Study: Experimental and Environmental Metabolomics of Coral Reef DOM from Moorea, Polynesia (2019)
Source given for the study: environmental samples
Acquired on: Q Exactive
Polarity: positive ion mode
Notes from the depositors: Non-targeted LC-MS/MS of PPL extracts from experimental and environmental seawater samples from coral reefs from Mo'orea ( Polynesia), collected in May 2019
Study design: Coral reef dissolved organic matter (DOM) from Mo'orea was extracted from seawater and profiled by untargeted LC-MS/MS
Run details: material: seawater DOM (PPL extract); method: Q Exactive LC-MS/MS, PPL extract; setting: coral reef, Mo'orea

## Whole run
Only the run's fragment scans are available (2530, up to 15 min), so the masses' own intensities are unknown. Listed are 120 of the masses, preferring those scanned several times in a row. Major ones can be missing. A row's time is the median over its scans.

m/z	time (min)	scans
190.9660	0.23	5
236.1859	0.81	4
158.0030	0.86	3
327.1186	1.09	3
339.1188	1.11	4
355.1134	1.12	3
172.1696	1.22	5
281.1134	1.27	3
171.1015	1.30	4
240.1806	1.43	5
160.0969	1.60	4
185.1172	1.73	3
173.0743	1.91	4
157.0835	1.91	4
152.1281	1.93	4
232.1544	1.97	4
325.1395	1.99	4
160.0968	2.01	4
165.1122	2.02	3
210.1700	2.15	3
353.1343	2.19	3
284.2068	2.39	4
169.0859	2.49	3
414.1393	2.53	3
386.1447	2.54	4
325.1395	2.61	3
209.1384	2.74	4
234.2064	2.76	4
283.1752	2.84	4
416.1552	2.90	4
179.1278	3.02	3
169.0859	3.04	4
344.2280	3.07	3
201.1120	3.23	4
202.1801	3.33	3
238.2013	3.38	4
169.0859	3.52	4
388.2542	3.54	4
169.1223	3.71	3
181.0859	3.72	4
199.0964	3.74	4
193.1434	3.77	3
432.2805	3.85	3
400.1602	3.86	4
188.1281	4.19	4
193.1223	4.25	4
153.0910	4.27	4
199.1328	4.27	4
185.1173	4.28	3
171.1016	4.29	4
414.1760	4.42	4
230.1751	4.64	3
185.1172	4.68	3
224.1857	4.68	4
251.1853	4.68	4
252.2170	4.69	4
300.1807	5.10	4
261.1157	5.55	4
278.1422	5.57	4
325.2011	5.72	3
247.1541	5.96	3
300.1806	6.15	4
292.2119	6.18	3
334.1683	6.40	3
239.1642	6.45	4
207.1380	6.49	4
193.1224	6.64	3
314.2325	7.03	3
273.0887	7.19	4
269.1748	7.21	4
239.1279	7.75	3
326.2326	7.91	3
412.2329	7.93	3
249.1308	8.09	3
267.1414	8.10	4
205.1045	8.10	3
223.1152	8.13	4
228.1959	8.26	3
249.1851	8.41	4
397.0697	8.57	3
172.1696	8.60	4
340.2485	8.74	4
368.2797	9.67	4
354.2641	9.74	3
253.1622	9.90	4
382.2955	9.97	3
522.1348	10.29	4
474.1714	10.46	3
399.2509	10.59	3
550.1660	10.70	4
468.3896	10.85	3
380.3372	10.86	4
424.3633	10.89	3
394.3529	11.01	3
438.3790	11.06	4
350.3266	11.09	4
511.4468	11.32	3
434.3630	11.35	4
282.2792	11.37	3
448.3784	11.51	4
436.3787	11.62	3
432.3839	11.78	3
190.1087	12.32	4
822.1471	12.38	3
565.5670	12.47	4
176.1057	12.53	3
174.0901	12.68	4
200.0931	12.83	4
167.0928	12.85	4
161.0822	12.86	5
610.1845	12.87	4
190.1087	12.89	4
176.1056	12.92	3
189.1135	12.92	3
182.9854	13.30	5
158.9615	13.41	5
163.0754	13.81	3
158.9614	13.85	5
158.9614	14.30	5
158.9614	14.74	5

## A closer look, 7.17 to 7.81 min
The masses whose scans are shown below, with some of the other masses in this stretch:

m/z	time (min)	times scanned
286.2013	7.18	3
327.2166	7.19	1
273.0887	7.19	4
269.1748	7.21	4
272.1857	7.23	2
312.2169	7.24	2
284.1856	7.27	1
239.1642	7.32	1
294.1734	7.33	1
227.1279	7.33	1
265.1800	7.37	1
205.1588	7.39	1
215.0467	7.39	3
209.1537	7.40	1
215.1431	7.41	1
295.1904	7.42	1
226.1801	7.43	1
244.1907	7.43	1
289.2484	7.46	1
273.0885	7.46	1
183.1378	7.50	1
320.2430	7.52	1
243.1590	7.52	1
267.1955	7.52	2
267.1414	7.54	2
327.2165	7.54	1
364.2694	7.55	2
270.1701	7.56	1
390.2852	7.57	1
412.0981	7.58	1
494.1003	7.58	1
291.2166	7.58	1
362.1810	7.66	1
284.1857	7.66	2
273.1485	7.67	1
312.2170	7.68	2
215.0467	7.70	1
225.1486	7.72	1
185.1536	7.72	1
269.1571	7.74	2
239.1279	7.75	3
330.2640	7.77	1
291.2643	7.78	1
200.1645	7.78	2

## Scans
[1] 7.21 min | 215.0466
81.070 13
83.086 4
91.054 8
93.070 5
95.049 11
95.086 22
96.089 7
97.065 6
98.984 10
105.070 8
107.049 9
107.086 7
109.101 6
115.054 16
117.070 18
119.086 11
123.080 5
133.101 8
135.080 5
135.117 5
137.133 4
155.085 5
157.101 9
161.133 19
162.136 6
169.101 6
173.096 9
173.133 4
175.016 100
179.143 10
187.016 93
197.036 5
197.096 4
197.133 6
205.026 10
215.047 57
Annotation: C9H12O4P+; most likely C9H11O4P as [M+H]+. No structure assigned. Confidence 0.88.
Peak formulas, by exact mass:
- 215.047 = precursor
- 197.036 = C9H10O3P+
- 187.016 = C7H8O4P+
- 175.016 = C6H8O4P+
- 135.080 = C9H11O+
- 123.080 = C8H11O+
- 119.086 = C9H11+
- 117.070 = C9H9+
- 115.054 = C9H7+
- 107.086 = C8H11+
- 107.049 = C7H7O+
- 105.070 = C8H9+
- 98.984 = H4O4P+
- 97.065 = C6H9O+
- 95.086 = C7H11+
- 95.049 = C6H7O+
- 93.070 = C7H9+
- 91.054 = C7H7+
- 83.086 = C6H11+
- 81.070 = C6H9+

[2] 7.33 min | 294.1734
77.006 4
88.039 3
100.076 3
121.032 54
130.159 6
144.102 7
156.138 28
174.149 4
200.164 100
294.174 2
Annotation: C13H28NO4S+; most likely C13H27NO4S as [M+H]+. No structure assigned. Confidence 0.85.
Peak formulas, by exact mass:
- 294.174 = precursor
- 200.164 = C11H22NO2+
- 174.149 = C9H20NO2+
- 156.138 = C9H18NO+
- 144.102 = C7H14NO2+
- 130.159 = C8H20N+
- 121.032 = C4H9O2S+

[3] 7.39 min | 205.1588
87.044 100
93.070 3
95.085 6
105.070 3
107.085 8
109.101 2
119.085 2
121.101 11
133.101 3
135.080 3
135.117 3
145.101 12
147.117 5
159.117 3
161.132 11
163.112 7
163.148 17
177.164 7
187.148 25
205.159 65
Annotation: The ion is C14H21O+.

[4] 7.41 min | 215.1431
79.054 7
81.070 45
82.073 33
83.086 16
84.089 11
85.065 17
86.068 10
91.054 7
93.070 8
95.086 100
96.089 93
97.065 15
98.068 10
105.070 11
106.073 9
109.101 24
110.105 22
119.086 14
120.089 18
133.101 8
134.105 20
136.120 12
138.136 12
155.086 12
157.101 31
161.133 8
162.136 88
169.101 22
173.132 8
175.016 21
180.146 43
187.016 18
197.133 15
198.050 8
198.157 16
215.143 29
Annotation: Ion formula probably C15H19O+. Much of the strong signal is not assigned to this ion.

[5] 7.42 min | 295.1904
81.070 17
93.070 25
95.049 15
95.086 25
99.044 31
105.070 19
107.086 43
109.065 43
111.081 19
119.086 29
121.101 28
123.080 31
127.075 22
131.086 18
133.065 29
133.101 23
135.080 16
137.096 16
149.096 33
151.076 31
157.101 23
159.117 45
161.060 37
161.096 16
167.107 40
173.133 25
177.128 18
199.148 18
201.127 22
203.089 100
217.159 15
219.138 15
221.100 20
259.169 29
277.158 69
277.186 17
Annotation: C17H27O4+; most likely C17H26O4 as [M+H]+. No structure assigned. Confidence 0.84.
Peak formulas, by exact mass:
- 259.169 = C17H23O2+
- 219.138 = C14H19O2+
- 217.159 = C15H21O+
- 201.127 = C14H17O+
- 199.148 = C15H19+
- 177.128 = C12H17O+
- 173.133 = C13H17+
- 167.107 = C10H15O2+
- 161.096 = C11H13O+
- 161.060 = C10H9O2+
- 159.117 = C12H15+
- 157.101 = C12H13+
- 151.076 = C9H11O2+
- 149.096 = C10H13O+
- 137.096 = C9H13O+
- 135.080 = C9H11O+
- 133.101 = C10H13+
- 133.065 = C9H9O+
- 131.086 = C10H11+
- 127.075 = C7H11O2+
- 123.080 = C8H11O+
- 119.086 = C9H11+
- 111.081 = C7H11O+
- 109.065 = C7H9O+
- 107.086 = C8H11+
- 105.070 = C8H9+
- 99.044 = C5H7O2+
- 95.086 = C7H11+
- 95.049 = C6H7O+
- 93.070 = C7H9+
- 81.070 = C6H9+

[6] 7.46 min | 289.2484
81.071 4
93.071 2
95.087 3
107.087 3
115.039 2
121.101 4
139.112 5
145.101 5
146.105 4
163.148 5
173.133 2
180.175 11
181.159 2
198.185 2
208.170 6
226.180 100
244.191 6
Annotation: Ion formula probably C15H33N2O3+. Confidence 0.61.
Peak formulas, by exact mass:
- 244.191 = C13H26NO3+
- 226.180 = C13H24NO2+
- 208.170 = C13H22NO+
- 180.175 = C12H22N+
- 163.148 = C12H19+
- 145.101 = C11H13+
- 139.112 = C9H15O+

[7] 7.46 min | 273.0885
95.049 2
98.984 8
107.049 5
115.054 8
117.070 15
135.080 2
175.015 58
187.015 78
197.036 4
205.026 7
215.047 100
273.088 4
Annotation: Ion formula probably C12H18O5P+. Confidence 0.78.
Peak formulas, by exact mass:
- 273.088 = precursor
- 215.047 = C9H12O4P+
- 205.026 = C7H10O5P+
- 187.015 = C7H8O4P+
- 175.015 = C6H8O4P+
- 117.070 = C9H9+
- 115.054 = C9H7+
- 107.049 = C7H7O+
- 98.984 = H4O4P+

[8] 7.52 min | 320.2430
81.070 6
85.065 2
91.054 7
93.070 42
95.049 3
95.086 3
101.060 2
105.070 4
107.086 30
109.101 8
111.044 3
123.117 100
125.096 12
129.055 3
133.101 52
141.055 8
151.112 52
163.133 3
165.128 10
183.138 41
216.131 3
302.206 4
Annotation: C16H34NO5+; most likely C16H30O5 as [M+NH4]+. No structure assigned. Confidence 0.89.
Peak formulas, by exact mass:
- 165.128 = C11H17O+
- 151.112 = C10H15O+
- 141.055 = C7H9O3+
- 133.101 = C10H13+
- 125.096 = C8H13O+
- 123.117 = C9H15+
- 109.101 = C8H13+
- 107.086 = C8H11+
- 93.070 = C7H9+
- 91.054 = C7H7+
- 81.070 = C6H9+

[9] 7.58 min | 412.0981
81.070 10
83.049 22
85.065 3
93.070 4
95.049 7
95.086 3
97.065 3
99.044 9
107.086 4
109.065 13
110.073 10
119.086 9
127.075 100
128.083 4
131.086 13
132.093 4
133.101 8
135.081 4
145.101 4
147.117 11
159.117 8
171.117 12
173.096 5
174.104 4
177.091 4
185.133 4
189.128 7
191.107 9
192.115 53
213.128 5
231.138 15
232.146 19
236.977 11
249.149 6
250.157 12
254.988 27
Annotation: By mass alone: 171.117 C13H15+, 159.117 C12H15+, 147.117 C11H15+, 133.101 C10H13+, 131.086 C10H11+, 127.075 C7H11O2+, 119.086 C9H11+, 109.065 C7H9O+, 99.044 C5H7O2+, 95.049 C6H7O+, 83.049 C5H7O+, 81.070 C6H9+. Ranked ion formulas (unconfirmed): C12H24NNaO11P+, score 0.15; C19H23ClNO5S+, score 0.10. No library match.

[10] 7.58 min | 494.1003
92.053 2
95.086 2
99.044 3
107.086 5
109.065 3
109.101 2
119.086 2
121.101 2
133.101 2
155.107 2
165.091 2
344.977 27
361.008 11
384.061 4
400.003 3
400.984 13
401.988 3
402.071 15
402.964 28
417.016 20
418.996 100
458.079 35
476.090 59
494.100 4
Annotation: Mass differences fit H2O to 476.090, 2 H2O to 458.079. By mass alone: 107.086 C8H11+. Formula: undetermined. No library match.

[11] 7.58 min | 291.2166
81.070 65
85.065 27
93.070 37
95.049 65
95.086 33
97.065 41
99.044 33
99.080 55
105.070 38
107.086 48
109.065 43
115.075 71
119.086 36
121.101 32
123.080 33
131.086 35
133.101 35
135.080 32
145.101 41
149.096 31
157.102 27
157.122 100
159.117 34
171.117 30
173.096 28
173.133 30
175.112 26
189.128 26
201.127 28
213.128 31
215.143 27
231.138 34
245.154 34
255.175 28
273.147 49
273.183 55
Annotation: C15H31O5+; most likely C15H30O5 as [M+H]+. No structure assigned. Confidence 0.81.
Peak formulas, by exact mass:
- 189.128 = C13H17O+
- 175.112 = C12H15O+
- 173.133 = C13H17+
- 159.117 = C12H15+
- 157.122 = C9H17O2+
- 157.102 = C12H13+
- 149.096 = C10H13O+
- 145.101 = C11H13+
- 135.080 = C9H11O+
- 133.101 = C10H13+
- 131.086 = C10H11+
- 123.080 = C8H11O+
- 119.086 = C9H11+
- 115.075 = C6H11O2+
- 109.065 = C7H9O+
- 107.086 = C8H11+
- 105.070 = C8H9+
- 99.080 = C6H11O+
- 99.044 = C5H7O2+
- 97.065 = C6H9O+
- 95.086 = C7H11+
- 95.049 = C6H7O+
- 93.070 = C7H9+
- 85.065 = C5H9O+
- 81.070 = C6H9+

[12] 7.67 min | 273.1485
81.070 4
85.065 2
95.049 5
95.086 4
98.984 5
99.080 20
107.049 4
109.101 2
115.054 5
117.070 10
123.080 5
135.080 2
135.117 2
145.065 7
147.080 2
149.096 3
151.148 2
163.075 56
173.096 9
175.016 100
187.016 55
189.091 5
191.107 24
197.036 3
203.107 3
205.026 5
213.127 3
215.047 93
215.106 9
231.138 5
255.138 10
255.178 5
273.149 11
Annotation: The ion is C17H21O3+. A better scan would help confirm this. Much of the strong signal is not assigned to this ion.

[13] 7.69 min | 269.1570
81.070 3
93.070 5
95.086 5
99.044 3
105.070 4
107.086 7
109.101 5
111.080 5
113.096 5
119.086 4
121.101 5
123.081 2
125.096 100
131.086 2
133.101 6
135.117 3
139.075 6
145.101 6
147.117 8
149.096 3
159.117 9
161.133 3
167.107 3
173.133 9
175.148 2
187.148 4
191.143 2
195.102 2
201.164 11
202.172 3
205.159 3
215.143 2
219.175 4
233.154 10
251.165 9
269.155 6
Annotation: C15H25O2S+; most likely C15H24O2S as [M+H]+. No structure assigned. Confidence 0.71.
Peak formulas, by exact mass:
- 269.155 = precursor
- 233.154 = C15H21O2+
- 219.175 = C15H23O+
- 201.164 = C15H21+
- 173.133 = C13H17+
- 159.117 = C12H15+
- 147.117 = C11H15+
- 145.101 = C11H13+
- 139.075 = C8H11O2+
- 133.101 = C10H13+
- 125.096 = C8H13O+
- 119.086 = C9H11+
- 113.096 = C7H13O+
- 111.080 = C7H11O+
- 109.101 = C8H13+
- 107.086 = C8H11+
- 95.086 = C7H11+
- 93.070 = C7H9+

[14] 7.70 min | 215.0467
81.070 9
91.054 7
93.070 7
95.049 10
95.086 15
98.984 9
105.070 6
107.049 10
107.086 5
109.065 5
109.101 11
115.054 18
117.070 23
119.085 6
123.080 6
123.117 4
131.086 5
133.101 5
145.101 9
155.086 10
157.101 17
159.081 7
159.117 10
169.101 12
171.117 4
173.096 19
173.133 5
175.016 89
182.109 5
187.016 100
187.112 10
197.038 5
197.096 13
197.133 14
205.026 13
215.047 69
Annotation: C9H12O4P+; most likely C9H11O4P as [M+H]+. No structure assigned. Confidence 0.88.
Peak formulas, by exact mass:
- 215.047 = precursor
- 187.016 = C7H8O4P+
- 175.016 = C6H8O4P+
- 123.080 = C8H11O+
- 119.085 = C9H11+
- 117.070 = C9H9+
- 115.054 = C9H7+
- 109.065 = C7H9O+
- 107.086 = C8H11+
- 107.049 = C7H7O+
- 105.070 = C8H9+
- 98.984 = H4O4P+
- 95.086 = C7H11+
- 95.049 = C6H7O+
- 93.070 = C7H9+
- 91.054 = C7H7+
- 81.070 = C6H9+

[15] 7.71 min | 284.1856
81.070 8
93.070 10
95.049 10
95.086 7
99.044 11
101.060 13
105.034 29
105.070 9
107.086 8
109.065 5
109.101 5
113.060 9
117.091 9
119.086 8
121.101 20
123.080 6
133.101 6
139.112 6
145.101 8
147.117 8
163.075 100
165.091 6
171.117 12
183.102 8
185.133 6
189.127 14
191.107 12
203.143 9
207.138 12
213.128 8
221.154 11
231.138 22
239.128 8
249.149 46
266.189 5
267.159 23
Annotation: C15H26NO4+; most likely C15H22O4 as [M+NH4]+. No structure assigned. Confidence 0.97.
Peak formulas, by exact mass:
- 267.159 = C15H23O4+
- 249.149 = C15H21O3+
- 239.128 = C13H19O4+
- 231.138 = C15H19O2+
- 221.154 = C14H21O2+
- 213.128 = C15H17O+
- 207.138 = C13H19O2+
- 203.143 = C14H19O+
- 191.107 = C12H15O2+
- 189.127 = C13H17O+
- 185.133 = C14H17+
- 183.102 = C10H15O3+
- 171.117 = C13H15+
- 165.091 = C10H13O2+
- 147.117 = C11H15+
- 145.101 = C11H13+
- 139.112 = C9H15O+
- 133.101 = C10H13+
- 123.080 = C8H11O+
- 119.086 = C9H11+
- 117.091 = C6H13O2+
- 113.060 = C6H9O2+
- 109.101 = C8H13+
- 109.065 = C7H9O+
- 107.086 = C8H11+
- 105.070 = C8H9+
- 105.034 = C7H5O+
- 101.060 = C5H9O2+
- 99.044 = C5H7O2+
- 95.086 = C7H11+
- 95.049 = C6H7O+
- 93.070 = C7H9+
- 81.070 = C6H9+

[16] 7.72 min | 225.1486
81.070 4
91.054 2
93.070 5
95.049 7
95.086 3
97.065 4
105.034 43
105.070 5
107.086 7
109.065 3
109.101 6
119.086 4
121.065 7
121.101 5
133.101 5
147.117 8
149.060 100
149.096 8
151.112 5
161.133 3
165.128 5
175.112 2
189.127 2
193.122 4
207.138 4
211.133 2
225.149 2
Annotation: C13H21O3+; most likely C13H20O3 as [M+H]+. No structure assigned. Much of the strong signal is not assigned to this ion.

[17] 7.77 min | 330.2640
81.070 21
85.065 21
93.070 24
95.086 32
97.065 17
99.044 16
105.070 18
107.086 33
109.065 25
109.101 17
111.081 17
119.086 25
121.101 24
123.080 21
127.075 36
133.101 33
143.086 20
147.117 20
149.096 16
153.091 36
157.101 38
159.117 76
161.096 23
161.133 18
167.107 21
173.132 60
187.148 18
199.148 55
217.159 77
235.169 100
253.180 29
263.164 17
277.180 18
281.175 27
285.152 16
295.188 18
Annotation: C18H36NO4+; most likely C18H32O4 as [M+NH4]+. No structure assigned. Confidence 0.88.
Peak formulas, by exact mass:
- 253.180 = C15H25O3+
- 235.169 = C15H23O2+
- 217.159 = C15H21O+
- 199.148 = C15H19+
- 173.132 = C13H17+
- 167.107 = C10H15O2+
- 161.133 = C12H17+
- 161.096 = C11H13O+
- 159.117 = C12H15+
- 157.101 = C12H13+
- 153.091 = C9H13O2+
- 149.096 = C10H13O+
- 147.117 = C11H15+
- 143.086 = C11H11+
- 133.101 = C10H13+
- 127.075 = C7H11O2+
- 123.080 = C8H11O+
- 119.086 = C9H11+
- 111.081 = C7H11O+
- 109.101 = C8H13+
- 109.065 = C7H9O+
- 107.086 = C8H11+
- 105.070 = C8H9+
- 99.044 = C5H7O2+
- 97.065 = C6H9O+
- 95.086 = C7H11+
- 93.070 = C7H9+
- 85.065 = C5H9O+
- 81.070 = C6H9+

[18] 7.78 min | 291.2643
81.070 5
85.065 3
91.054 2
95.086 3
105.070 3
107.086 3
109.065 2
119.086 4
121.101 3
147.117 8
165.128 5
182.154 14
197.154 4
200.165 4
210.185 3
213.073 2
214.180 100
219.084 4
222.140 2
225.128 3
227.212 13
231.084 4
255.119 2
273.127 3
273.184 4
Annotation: By mass alone: 81.070 C6H9+. Ranked ion formulas (unconfirmed): C15H35N2O3+, score 0.12. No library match.

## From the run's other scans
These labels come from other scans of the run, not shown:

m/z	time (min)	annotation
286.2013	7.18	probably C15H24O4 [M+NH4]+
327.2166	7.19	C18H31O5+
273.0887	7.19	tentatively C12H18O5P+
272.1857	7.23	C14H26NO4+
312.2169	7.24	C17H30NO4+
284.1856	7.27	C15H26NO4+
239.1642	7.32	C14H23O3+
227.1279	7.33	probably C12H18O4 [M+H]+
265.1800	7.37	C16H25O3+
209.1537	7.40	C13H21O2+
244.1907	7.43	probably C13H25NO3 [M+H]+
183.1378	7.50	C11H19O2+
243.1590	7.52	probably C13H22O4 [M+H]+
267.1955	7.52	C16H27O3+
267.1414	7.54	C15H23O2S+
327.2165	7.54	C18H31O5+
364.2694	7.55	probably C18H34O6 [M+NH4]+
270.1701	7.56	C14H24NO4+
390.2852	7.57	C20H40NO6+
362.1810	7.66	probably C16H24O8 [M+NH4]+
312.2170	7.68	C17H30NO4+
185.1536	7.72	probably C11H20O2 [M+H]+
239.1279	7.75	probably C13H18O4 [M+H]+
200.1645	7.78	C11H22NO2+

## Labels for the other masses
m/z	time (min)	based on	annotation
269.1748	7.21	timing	probably [M+H]+ of the molecule that gives 286.2013 (C15H24O4)
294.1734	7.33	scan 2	probably C13H27NO4S [M+H]+
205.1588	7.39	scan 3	probably C14H21O+
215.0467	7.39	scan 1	probably C9H11O4P [M+H]+
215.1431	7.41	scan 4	tentatively C15H19O+ (the spectrum may be mixed)
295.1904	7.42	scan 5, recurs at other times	probably C17H26O4 [M+H]+ (perhaps background, or a peak's tail)
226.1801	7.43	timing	probably [M+H-H2O]+ of the molecule that gives 244.1907 (C13H25NO3)
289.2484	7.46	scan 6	tentatively C15H33N2O3+
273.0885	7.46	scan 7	tentatively C12H18O5P+
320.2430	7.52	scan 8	probably C16H30O5 [M+NH4]+
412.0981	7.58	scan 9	no label
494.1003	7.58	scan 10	no label
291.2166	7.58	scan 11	probably C15H30O5 [M+H]+
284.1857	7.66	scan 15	probably C15H22O4 [M+NH4]+
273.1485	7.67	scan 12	probably C17H21O3+ (the spectrum may be mixed)
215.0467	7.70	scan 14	probably C9H11O4P [M+H]+
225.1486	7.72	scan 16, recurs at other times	probably C13H20O3 [M+H]+ (the spectrum may be mixed) (perhaps background, or a peak's tail)
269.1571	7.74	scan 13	probably C15H24O2S [M+H]+
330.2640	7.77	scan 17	probably C18H32O4 [M+NH4]+
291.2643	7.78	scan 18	no label

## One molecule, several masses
- At 7.18 min, 2 masses probably come from one molecule, C15H24O4: 286.2013 [M+NH4]+ and 269.1748 [M+H]+.
- At 7.43 min, 2 masses probably come from one molecule, C13H25NO3: 244.1907 [M+H]+ and 226.1801 [M+H-H2O]+.